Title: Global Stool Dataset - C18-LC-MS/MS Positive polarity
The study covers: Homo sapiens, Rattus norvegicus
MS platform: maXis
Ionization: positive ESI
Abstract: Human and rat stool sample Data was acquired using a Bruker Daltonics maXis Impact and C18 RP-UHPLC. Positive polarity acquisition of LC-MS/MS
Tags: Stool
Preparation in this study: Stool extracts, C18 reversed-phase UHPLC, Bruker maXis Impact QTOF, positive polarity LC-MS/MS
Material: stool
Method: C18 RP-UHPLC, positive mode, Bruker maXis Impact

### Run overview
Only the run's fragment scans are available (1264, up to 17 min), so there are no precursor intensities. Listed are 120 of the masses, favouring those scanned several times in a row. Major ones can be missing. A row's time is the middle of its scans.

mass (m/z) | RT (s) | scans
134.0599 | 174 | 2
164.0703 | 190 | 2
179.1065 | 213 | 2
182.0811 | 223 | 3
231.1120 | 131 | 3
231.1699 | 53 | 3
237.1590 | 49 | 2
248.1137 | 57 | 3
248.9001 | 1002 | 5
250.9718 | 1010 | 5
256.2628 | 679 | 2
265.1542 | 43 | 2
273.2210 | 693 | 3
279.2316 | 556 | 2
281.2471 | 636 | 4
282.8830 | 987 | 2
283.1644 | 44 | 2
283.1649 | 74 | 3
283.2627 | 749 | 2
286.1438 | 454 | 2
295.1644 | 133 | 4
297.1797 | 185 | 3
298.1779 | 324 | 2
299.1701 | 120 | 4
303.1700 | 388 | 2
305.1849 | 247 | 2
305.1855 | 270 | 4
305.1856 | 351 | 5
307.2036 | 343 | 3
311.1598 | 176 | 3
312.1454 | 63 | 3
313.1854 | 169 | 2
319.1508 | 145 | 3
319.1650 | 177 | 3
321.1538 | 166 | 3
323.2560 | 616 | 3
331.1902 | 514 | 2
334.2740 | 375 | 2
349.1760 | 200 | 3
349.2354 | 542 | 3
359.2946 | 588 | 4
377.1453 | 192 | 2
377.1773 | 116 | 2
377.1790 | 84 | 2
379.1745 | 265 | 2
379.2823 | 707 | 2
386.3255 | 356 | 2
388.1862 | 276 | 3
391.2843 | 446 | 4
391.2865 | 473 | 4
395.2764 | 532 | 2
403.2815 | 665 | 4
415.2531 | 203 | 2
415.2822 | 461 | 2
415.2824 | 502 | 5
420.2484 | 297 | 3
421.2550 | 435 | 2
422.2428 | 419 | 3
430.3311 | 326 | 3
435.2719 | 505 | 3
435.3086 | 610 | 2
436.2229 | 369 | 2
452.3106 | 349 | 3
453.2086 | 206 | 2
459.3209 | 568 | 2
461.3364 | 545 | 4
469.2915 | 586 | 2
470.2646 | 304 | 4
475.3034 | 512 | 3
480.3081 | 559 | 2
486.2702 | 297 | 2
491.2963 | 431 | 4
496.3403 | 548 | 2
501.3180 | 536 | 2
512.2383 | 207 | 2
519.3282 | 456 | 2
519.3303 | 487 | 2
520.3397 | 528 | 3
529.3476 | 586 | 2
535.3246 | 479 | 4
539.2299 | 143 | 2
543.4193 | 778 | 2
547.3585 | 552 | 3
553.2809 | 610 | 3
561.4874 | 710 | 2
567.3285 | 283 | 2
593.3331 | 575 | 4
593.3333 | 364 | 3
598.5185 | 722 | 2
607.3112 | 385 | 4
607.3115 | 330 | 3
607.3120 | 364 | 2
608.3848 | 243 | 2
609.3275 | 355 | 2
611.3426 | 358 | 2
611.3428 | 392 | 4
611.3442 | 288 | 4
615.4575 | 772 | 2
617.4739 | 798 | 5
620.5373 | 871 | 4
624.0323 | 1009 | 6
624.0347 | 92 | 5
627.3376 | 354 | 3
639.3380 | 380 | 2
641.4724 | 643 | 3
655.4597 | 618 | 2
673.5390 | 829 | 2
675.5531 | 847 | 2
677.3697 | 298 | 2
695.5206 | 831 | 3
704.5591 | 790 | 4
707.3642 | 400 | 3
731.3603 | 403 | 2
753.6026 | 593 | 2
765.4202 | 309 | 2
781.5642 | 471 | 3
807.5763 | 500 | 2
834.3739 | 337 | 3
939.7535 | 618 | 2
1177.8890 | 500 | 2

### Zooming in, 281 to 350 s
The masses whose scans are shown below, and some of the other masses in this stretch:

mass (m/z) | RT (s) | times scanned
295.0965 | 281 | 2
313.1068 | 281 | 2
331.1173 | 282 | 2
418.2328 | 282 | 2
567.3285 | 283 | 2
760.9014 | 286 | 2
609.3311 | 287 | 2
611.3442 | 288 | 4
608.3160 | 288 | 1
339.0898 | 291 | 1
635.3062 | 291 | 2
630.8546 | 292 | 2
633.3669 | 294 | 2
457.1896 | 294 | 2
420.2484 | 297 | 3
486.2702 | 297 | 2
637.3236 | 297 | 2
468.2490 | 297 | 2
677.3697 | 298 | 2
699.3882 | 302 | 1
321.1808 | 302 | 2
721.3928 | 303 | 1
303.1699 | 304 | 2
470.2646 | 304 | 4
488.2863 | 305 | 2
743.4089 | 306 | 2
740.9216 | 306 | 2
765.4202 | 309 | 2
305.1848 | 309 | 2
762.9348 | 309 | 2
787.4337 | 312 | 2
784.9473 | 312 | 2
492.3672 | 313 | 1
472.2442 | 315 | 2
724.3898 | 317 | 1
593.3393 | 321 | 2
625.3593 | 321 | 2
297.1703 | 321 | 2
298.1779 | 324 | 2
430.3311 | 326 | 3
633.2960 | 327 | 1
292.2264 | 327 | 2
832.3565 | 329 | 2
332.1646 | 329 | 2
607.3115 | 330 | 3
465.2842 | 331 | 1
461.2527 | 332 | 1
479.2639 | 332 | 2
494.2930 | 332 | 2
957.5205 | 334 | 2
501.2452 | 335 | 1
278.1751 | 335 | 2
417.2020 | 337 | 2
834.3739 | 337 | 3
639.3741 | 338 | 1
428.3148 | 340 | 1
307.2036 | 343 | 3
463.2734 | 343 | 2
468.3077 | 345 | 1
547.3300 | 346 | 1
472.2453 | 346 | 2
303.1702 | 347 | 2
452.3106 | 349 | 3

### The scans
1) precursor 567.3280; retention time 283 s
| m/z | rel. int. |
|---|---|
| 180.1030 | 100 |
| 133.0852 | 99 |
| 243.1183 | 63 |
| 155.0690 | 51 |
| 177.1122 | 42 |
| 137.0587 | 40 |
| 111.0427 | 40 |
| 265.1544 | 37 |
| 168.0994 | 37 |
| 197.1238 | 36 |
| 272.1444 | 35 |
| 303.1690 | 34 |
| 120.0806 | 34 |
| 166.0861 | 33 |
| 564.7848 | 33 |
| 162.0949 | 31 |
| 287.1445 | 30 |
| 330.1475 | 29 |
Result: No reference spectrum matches. Formula: undetermined. Fragments with one fitting formula: 120.0806 C8H10N+.

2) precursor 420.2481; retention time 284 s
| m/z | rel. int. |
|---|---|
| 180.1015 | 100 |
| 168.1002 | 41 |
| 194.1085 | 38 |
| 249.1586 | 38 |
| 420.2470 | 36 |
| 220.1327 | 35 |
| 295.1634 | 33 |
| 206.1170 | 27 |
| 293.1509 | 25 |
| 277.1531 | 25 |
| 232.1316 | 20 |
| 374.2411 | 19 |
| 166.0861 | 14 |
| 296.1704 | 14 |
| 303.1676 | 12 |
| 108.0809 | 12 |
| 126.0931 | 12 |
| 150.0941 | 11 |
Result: Best ion formula, uncertain: C22H34N3O5+. A better scan would help confirm this.
Peak formulas, by exact mass: 108.0809 C7H10N+; 166.0861 C9H12NO2+; 168.1002 C9H14NO2+; 206.1170 C12H16NO2+; 220.1327 C13H18NO2+; 232.1316 C14H18NO2+ loss of C8H16N2O3; 249.1586 C14H21N2O2+ loss of C8H13NO3; 277.1531 C15H21N2O3+ loss of C7H13NO2; 295.1634 C15H23N2O4+ loss of C7H11NO; 303.1676 C17H23N2O3+ loss of C5H11NO2; 374.2411 C21H32N3O3+ loss of CH2O2; 420.2470 C22H34N3O5+ precursor

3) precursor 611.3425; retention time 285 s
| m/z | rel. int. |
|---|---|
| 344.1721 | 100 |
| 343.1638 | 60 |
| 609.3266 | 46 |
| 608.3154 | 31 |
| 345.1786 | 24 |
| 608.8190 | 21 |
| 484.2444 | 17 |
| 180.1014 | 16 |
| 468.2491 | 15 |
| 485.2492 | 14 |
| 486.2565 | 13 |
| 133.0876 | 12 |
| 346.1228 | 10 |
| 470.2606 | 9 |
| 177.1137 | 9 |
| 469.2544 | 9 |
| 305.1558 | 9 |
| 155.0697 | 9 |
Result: Best ion formula, uncertain: C33H47N4O7+. The call may need more than this one scan.
Peak formulas, by exact mass: 155.0697 C8H11O3+; 305.1558 C21H21O2+; 469.2544 C28H37O6+ loss of C5H10N4O; 470.2606 C26H36N3O5+ loss of C7H11NO2; 485.2492 C28H37O7+ loss of C5H10N4; 486.2565 C26H36N3O6+ loss of C7H11NO

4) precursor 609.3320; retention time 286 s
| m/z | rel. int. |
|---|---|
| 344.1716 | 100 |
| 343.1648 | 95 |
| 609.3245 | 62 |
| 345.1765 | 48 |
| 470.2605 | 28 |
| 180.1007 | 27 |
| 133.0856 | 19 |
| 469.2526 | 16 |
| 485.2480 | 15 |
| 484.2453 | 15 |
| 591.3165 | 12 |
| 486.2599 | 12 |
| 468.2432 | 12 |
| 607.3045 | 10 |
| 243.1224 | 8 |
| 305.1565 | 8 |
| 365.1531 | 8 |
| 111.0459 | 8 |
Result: Best ion formula, uncertain: C33H45N4O7+.
Peak formulas, by exact mass: 305.1565 C14H25O7+; 343.1648 C19H23N2O4+; 344.1716 C16H26NO7+; 470.2605 C26H36N3O5+ loss of C7H9NO2; 485.2480 C28H37O7+ loss of C5H8N4; 591.3165 C33H43N4O6+ loss of H2O; 609.3245 C33H45N4O7+ precursor

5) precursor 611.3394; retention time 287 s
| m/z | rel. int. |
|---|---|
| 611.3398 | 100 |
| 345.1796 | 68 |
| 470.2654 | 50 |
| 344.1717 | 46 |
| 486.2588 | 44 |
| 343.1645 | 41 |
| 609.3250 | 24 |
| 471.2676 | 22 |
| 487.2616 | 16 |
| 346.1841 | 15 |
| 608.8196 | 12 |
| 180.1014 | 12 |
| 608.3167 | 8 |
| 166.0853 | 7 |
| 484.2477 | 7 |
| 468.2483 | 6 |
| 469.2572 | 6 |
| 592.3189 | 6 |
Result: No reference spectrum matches. Formula: undetermined.

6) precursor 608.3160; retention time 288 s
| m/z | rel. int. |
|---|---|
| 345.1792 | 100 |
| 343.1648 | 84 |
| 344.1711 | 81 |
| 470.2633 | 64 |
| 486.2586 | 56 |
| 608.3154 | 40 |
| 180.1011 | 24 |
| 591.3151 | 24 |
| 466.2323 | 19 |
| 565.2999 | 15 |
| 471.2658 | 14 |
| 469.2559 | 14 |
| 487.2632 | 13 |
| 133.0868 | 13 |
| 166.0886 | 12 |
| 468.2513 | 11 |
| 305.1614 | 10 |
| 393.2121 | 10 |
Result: Best ion formula, uncertain: C33H43N4O7+. What was isolated is the M+1 isotope of that ion.

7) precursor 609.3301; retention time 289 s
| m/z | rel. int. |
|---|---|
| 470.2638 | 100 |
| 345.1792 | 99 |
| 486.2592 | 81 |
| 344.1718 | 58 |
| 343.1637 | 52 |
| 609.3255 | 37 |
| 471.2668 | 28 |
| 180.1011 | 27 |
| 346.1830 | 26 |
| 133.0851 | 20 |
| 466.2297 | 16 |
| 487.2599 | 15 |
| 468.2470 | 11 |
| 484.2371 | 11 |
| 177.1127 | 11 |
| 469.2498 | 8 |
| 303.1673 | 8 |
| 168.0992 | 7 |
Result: Best ion formula, uncertain: C33H45N4O7+.
Peak formulas, by exact mass: 344.1718 C16H26NO7+; 466.2297 C26H32N3O5+ loss of C7H13NO2; 468.2470 C26H34N3O5+ loss of C7H11NO2; 469.2498 C30H33N2O3+; 609.3255 C33H45N4O7+ precursor

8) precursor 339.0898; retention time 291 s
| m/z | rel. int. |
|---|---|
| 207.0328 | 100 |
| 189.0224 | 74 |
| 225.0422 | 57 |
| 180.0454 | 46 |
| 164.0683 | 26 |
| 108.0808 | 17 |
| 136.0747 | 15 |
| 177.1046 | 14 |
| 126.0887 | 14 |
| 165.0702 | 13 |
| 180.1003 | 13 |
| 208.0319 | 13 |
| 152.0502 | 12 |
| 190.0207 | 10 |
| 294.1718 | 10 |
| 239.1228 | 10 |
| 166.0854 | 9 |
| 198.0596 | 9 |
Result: Likely siloxane background ion. A better scan would help confirm this.

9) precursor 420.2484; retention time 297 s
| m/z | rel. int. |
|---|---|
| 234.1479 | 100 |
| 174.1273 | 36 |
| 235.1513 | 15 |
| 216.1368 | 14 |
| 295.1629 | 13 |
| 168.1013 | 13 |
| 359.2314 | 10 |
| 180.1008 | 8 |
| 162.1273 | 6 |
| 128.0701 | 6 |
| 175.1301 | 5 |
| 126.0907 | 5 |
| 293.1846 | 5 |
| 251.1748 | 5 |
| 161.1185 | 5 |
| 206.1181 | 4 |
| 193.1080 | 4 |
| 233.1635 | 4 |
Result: Best ion formula, uncertain: C22H34N3O5+.
Peak formulas, by exact mass: 126.0907 C7H12NO+; 128.0701 C6H10NO2+; 162.1273 C11H16N+; 168.1013 C9H14NO2+; 174.1273 C12H16N+; 193.1080 C8H17O5+; 206.1181 C12H16NO2+; 216.1368 C14H18NO+; 234.1479 C14H20NO2+ loss of C8H14N2O3; 251.1748 C14H23N2O2+ loss of C8H11NO3; 293.1846 C16H25N2O3+ loss of C6H9NO2; 295.1629 C15H23N2O4+ loss of C7H11NO; 359.2314 C21H31N2O3+ loss of CH3NO2

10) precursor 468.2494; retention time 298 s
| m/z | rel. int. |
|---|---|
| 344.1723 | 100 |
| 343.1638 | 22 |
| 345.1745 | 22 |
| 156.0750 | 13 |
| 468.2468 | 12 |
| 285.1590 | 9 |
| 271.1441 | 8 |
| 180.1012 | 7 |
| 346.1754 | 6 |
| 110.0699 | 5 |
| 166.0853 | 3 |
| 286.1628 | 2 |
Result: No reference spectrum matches. Ranked ion formulas (unconfirmed): C26H34N3O5+ 0.27.

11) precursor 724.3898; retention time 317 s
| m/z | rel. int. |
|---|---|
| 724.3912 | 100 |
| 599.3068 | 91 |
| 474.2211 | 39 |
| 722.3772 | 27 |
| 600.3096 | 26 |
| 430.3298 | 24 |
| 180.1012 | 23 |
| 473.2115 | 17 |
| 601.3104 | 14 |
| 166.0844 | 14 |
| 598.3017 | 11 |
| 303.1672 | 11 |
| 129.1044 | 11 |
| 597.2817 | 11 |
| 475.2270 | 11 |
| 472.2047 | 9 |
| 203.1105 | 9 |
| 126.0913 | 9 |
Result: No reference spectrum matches. Ranked ion formulas (unconfirmed): C37H58NO13+ 0.15.

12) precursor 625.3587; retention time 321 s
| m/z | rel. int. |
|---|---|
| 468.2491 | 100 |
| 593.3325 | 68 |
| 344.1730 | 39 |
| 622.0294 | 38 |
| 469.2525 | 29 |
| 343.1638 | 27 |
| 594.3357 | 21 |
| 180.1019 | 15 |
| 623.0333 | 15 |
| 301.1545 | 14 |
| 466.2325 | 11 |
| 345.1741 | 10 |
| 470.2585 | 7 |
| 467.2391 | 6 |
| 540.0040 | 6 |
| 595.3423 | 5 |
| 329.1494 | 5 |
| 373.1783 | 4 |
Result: Ion C34H49N4O7+, likely [M+H]+ of C34H48N4O7; structure open. Likely class: Tetrapyrroles and derivatives.
Peak formulas, by exact mass: 301.1545 C17H21N2O3+; 329.1494 C18H21N2O4+; 343.1638 C19H23N2O4+; 467.2391 C28H35O6+ loss of C6H14N4O; 593.3325 C33H45N4O6+ loss of CH4O; 595.3423 C33H47N4O6+ loss of CH2O

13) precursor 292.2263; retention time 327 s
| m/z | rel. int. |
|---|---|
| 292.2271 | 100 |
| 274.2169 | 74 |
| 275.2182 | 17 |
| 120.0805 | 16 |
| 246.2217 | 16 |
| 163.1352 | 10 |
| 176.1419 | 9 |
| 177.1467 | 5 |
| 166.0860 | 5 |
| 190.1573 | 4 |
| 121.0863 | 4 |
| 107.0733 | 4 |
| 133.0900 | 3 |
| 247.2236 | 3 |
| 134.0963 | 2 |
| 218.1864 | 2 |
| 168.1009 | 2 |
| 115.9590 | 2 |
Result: Ion C18H30NO2+, likely [M+H]+ of C18H29NO2; structure open.
Peak formulas, by exact mass: 120.0805 C8H10N+ loss of C10H20O2; 166.0860 C9H12NO2+ loss of C9H18; 176.1419 C12H18N+ loss of C6H12O2; 190.1573 C13H20N+ loss of C5H10O2; 246.2217 C17H28N+ loss of CH2O2; 274.2169 C18H28NO+ loss of H2O; 292.2271 C18H30NO2+ precursor

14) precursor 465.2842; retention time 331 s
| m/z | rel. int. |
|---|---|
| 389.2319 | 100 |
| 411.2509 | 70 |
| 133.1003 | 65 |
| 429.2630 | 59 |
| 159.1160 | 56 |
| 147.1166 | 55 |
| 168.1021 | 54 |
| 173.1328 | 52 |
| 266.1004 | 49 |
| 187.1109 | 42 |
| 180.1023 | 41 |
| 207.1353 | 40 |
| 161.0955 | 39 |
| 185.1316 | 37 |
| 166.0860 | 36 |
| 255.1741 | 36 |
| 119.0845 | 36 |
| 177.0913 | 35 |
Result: Best ion formula, uncertain: C26H41O7+.
Peak formulas, by exact mass: 119.0845 C9H11+; 133.1003 C10H13+; 147.1166 C11H15+; 159.1160 C12H15+; 161.0955 C11H13O+; 173.1328 C13H17+; 177.0913 C11H13O2+; 185.1316 C14H17+; 187.1109 C13H15O+; 255.1741 C18H23O+; 389.2319 C23H33O5+ loss of C3H8O2; 411.2509 C26H35O4+ loss of 3 H2O; 429.2630 C26H37O5+ loss of 2 H2O
Ranked candidates for C26H40O7 [M+H]+: 19-(alpha-glucopyranosyloxy)isopimara-7,15-dien-3-one, C=CC1(C)CCC2C(=CCC3C(C)(COC4OC(CO)C(O)C(O)C4O)C(=O)CCC23C)C1 21%; other 79%

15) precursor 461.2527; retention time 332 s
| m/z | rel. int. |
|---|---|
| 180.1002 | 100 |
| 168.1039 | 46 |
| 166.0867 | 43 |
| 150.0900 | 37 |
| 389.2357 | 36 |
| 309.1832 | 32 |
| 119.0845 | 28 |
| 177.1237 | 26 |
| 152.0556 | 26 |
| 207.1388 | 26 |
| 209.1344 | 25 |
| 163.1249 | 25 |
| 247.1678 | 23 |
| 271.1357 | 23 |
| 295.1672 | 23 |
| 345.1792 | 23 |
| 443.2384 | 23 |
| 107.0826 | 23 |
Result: Ion formula C26H37O7+; adduct and structure open. Another ion of the same compound would help confirm this.

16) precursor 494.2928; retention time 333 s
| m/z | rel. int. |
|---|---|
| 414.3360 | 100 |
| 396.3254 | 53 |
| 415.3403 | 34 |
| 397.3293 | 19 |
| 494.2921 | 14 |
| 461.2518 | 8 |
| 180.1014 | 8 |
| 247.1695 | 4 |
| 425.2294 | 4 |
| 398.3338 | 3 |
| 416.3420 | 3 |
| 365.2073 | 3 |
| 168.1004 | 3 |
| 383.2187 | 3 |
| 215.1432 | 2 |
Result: Ion C27H44NO5S+, likely [M+H]+ of C27H43NO5S; structure open.
Peak formulas, by exact mass: 247.1695 C16H23O2+; 396.3254 C27H42NO+ loss of H2O4S; 414.3360 C27H44NO2+ loss of SO3; 494.2921 C27H44NO5S+ precursor

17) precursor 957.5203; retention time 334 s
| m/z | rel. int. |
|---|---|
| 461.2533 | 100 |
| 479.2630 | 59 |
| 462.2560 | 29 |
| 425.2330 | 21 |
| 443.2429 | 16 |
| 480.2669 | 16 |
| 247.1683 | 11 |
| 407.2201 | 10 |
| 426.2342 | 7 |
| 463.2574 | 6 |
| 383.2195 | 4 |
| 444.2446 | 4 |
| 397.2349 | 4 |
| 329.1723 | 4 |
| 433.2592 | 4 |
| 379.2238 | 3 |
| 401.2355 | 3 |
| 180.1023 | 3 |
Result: Best ion formula, uncertain: C52H77O16+.
Peak formulas, by exact mass: 247.1683 C16H23O2+; 329.1723 C20H25O4+; 383.2195 C24H31O4+; 397.2349 C25H33O4+; 407.2201 C26H31O4+; 425.2330 C26H33O5+; 443.2429 C26H35O6+; 461.2533 C26H37O7+; 479.2630 C26H39O8+

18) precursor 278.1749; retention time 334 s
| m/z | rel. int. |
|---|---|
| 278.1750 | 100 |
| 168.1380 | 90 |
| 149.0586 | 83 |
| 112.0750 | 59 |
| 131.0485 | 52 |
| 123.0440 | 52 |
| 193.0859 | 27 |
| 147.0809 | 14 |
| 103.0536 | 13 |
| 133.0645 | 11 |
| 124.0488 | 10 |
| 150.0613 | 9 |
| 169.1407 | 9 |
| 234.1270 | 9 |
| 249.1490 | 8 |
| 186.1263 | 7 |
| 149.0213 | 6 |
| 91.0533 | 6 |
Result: Ion C16H24NO3+, likely [M+H]+ of C16H23NO3; structure open.
Peak formulas, by exact mass: 91.0533 C7H7+ loss of C9H17NO3; 103.0536 C8H7+ loss of C8H17NO3; 112.0750 C6H10NO+ loss of C10H14O2; 123.0440 C7H7O2+ loss of C9H17NO; 131.0485 C9H7O+ loss of C7H17NO2; 133.0645 C9H9O+ loss of C7H15NO2; 147.0809 C10H11O+ loss of C6H13NO2; 149.0586 C9H9O2+ loss of C7H15NO; 168.1380 C10H18NO+ loss of C6H6O2; 186.1263 C13H16N+ loss of C3H8O3; 193.0859 C11H13O3+ loss of C5H11N; 249.1490 C15H21O3+ loss of CH3N; 278.1750 C16H24NO3+ precursor
Ranked candidates for C16H23NO3 [M+H]+: O=C(CCCCc1ccc(O)c(O)c1)N1CCCCC1 44%; other 56%

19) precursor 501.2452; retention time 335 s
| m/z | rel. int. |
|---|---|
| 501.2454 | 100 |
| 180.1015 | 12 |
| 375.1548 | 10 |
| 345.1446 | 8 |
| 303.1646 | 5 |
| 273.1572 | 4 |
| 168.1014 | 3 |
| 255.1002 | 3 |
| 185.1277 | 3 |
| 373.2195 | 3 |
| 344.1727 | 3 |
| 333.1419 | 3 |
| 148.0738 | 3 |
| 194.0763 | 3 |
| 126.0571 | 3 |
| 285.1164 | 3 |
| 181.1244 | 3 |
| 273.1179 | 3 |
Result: Ion formula C26H38NaO8+; adduct and structure open. Another ion of the same compound would help confirm this.

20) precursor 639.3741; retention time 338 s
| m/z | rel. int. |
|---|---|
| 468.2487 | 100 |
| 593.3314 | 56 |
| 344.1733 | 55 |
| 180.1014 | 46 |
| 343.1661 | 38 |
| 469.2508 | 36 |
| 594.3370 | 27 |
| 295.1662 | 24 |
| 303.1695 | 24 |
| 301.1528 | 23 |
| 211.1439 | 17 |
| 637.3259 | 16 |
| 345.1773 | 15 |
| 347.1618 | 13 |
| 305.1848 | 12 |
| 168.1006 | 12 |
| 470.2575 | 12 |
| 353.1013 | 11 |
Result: Ion C35H51N4O7+, likely [M+H]+ of C35H50N4O7; structure open. Likely class: Tetrapyrroles and derivatives.
Peak formulas, by exact mass: 168.1006 C9H14NO2+; 211.1439 C11H19N2O2+; 303.1695 C17H23N2O3+; 305.1848 C17H25N2O3+; 344.1733 C22H22N3O+; 353.1013 C20H17O6+; 468.2487 C26H34N3O5+ loss of C9H17NO2; 593.3314 C33H45N4O6+ loss of C2H6O

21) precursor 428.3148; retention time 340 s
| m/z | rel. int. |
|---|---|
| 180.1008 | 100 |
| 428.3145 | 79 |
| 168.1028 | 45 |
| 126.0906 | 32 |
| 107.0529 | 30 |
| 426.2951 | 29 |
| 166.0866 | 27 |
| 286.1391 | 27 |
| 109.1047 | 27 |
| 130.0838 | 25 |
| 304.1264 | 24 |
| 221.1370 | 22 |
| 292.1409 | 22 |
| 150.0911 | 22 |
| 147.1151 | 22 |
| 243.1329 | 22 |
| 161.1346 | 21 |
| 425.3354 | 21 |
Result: Best ion formula, uncertain: C27H42NO3+. Another ion of the same compound would help confirm this. Much of the strong signal is not assigned to this ion.

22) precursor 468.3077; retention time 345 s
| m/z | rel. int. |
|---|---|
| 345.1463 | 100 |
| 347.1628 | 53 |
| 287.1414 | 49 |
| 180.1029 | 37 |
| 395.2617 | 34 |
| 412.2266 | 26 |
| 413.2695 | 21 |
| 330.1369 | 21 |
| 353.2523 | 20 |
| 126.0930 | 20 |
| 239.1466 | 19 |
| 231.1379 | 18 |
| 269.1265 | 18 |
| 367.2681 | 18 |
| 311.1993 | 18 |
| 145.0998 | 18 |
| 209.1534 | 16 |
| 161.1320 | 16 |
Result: Best ion formula, uncertain: C27H43NNaO4+. Another ion of the same compound would help confirm this.

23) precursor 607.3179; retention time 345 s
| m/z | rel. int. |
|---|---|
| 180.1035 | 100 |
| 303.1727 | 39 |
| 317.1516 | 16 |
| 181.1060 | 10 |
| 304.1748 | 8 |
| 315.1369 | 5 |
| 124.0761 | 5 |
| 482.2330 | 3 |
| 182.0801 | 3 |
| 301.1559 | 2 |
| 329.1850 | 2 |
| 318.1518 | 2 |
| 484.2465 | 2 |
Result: Ion C33H43N4O7+, likely [M+H]+ of C33H42N4O7; structure open.

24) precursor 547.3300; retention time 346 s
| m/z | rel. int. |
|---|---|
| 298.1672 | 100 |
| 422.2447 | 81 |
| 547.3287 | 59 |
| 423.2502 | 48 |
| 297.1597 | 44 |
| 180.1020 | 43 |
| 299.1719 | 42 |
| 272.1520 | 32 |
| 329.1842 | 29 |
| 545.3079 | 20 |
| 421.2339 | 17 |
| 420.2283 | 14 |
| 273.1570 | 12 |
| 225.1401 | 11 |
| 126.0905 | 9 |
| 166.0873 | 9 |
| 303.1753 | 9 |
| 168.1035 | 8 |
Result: Best ion formula, uncertain: C32H43N4O4+. A better scan would help confirm this.
Peak formulas, by exact mass: 126.0905 C7H12NO+; 166.0873 C9H12NO2+; 225.1401 C15H17N2+; 297.1597 C18H21N2O2+; 303.1753 C22H23O+; 329.1842 C19H25N2O3+; 421.2339 C27H33O4+ loss of C5H10N4; 423.2502 C27H35O4+ loss of C5H8N4; 547.3287 C32H43N4O4+ precursor

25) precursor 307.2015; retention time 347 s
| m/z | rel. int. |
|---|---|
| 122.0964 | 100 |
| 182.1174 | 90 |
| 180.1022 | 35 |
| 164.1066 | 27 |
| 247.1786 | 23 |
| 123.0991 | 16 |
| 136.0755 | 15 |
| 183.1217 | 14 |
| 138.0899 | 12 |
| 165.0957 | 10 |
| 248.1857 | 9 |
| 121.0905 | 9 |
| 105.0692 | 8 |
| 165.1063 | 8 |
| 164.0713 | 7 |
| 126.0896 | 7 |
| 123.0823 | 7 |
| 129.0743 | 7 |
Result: Best ion formula, uncertain: C17H27N2O3+.
Peak formulas, by exact mass: 105.0692 C8H9+; 122.0964 C8H12N+ loss of C9H15NO3; 126.0896 C7H12NO+ loss of C10H15NO2; 136.0755 C8H10NO+ loss of C9H17NO2; 138.0899 C8H12NO+ loss of C9H15NO2; 164.0713 C9H10NO2+ loss of C8H17NO; 164.1066 C10H14NO+ loss of C7H13NO2; 182.1174 C10H16NO2+ loss of C7H11NO; 247.1786 C15H23N2O+ loss of C2H4O2

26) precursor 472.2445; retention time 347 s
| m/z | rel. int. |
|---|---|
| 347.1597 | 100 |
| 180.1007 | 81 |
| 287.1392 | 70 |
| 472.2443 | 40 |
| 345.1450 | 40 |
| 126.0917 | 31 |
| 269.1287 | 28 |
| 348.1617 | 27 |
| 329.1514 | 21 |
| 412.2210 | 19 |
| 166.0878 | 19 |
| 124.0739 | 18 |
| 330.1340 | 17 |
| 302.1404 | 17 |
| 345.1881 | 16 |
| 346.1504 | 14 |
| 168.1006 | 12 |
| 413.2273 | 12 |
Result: Ion C25H34N3O6+, likely [M+H]+ of C25H33N3O6; structure open. Likely class: Tetrapyrroles and derivatives.
Peak formulas, by exact mass: 126.0917 C7H12NO+; 168.1006 C9H14NO2+; 269.1287 C16H17N2O2+; 287.1392 C16H19N2O3+ loss of C9H15NO3; 302.1404 C17H20NO4+ loss of C8H14N2O2; 330.1340 C18H20NO5+ loss of C7H14N2O; 347.1597 C18H23N2O5+ loss of C7H11NO; 412.2210 C23H30N3O4+ loss of C2H4O2; 472.2443 C25H34N3O6+ precursor

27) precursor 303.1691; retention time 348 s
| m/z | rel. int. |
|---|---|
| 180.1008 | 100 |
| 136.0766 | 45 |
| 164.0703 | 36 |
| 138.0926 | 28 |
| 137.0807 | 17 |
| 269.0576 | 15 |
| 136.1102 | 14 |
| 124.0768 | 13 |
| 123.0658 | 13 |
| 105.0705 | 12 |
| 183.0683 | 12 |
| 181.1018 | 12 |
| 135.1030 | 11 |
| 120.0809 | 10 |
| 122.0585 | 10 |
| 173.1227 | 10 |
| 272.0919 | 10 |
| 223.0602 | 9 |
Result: Ion C17H23N2O3+, likely [M+H]+ of C17H22N2O3; structure open. A better scan would help confirm this.
Peak formulas, by exact mass: 105.0705 C8H9+ loss of C9H14N2O3; 120.0809 C8H10N+ loss of C9H13NO3; 122.0585 C7H8NO+ loss of C10H15NO2; 124.0768 C7H10NO+ loss of C10H13NO2; 136.0766 C8H10NO+ loss of C9H13NO2; 138.0926 C8H12NO+ loss of C9H11NO2; 164.0703 C9H10NO2+ loss of C8H13NO

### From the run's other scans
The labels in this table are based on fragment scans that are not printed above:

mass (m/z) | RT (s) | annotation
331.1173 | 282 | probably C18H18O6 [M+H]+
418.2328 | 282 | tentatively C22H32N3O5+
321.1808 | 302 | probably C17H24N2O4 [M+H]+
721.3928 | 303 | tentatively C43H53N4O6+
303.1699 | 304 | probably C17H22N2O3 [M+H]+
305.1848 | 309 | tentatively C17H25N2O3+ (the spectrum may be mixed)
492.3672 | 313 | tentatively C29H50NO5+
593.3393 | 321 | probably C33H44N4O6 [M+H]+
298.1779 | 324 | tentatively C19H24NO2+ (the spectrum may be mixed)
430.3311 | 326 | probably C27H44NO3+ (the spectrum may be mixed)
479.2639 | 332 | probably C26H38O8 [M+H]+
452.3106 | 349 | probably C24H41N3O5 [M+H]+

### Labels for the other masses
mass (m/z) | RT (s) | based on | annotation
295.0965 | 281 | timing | probably [M+H-2H2O]+ of the molecule that gives 331.1173 (C18H18O6)
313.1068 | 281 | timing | probably [M+H-H2O]+ of the molecule that gives 331.1173 (C18H18O6)
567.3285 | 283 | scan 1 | unknown
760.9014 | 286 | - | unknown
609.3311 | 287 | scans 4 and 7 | tentatively C33H45N4O7+
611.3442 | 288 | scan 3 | tentatively C33H47N4O7+
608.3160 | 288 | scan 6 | perhaps an isotope peak of C33H43N4O7+
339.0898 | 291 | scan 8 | probably a siloxane background ion
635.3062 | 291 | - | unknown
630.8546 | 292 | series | probably an ethoxylated polymer, one of a series 44.026 Da apart in neutral mass
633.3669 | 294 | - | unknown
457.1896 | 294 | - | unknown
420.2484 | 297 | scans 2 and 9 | tentatively C22H34N3O5+
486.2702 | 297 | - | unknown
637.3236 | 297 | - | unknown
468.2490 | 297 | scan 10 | unknown
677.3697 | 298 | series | probably an ethoxylated polymer, one of a series 44.026 Da apart in neutral mass
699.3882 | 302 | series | probably an ethoxylated polymer, one of a series 44.026 Da apart in neutral mass
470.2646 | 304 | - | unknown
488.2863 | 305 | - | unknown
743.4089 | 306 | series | probably an ethoxylated polymer, one of a series 44.026 Da apart in neutral mass
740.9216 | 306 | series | probably an ethoxylated polymer, one of a series 44.026 Da apart in neutral mass
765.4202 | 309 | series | probably an ethoxylated polymer, one of a series 44.026 Da apart in neutral mass
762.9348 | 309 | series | probably an ethoxylated polymer, one of a series 44.026 Da apart in neutral mass
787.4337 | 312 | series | probably an ethoxylated polymer, one of a series 44.026 Da apart in neutral mass
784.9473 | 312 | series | probably an ethoxylated polymer, one of a series 44.026 Da apart in neutral mass
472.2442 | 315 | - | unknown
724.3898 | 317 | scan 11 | unknown
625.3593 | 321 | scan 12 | probably C34H48N4O7 [M+H]+
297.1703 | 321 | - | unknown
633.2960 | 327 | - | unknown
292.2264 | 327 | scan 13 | probably C18H29NO2 [M+H]+
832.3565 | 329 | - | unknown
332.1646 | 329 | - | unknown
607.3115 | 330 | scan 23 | probably C33H42N4O7 [M+H]+
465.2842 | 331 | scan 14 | tentatively C26H41O7+
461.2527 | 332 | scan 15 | probably C26H37O7+
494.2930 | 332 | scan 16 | probably C27H43NO5S [M+H]+
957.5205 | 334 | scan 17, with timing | probably [2M+H]+ of the molecule that gives 479.2639 (C26H38O8)
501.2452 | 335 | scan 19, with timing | probably [M+Na]+ of the molecule that gives 479.2639 (C26H38O8)
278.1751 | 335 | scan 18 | probably C16H23NO3 [M+H]+
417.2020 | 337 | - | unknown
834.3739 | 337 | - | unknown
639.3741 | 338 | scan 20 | probably C35H50N4O7 [M+H]+
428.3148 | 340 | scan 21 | tentatively C27H42NO3+ (the spectrum may be mixed)
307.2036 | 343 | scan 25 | tentatively C17H27N2O3+
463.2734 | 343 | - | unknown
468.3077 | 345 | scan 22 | tentatively C27H43NNaO4+
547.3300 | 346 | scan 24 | tentatively C32H43N4O4+
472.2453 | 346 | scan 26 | probably C25H33N3O6 [M+H]+
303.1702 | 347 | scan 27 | probably C17H22N2O3 [M+H]+

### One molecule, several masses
- At 282 s, 3 masses probably come from one molecule, C18H18O6: 331.1173 [M+H]+, 313.1068 [M+H-H2O]+ and 295.0965 [M+H-2H2O]+.
- At 332 s, 3 masses probably come from one molecule, C26H38O8: 479.2639 [M+H]+, 501.2452 [M+Na]+ and 957.5205 [2M+H]+.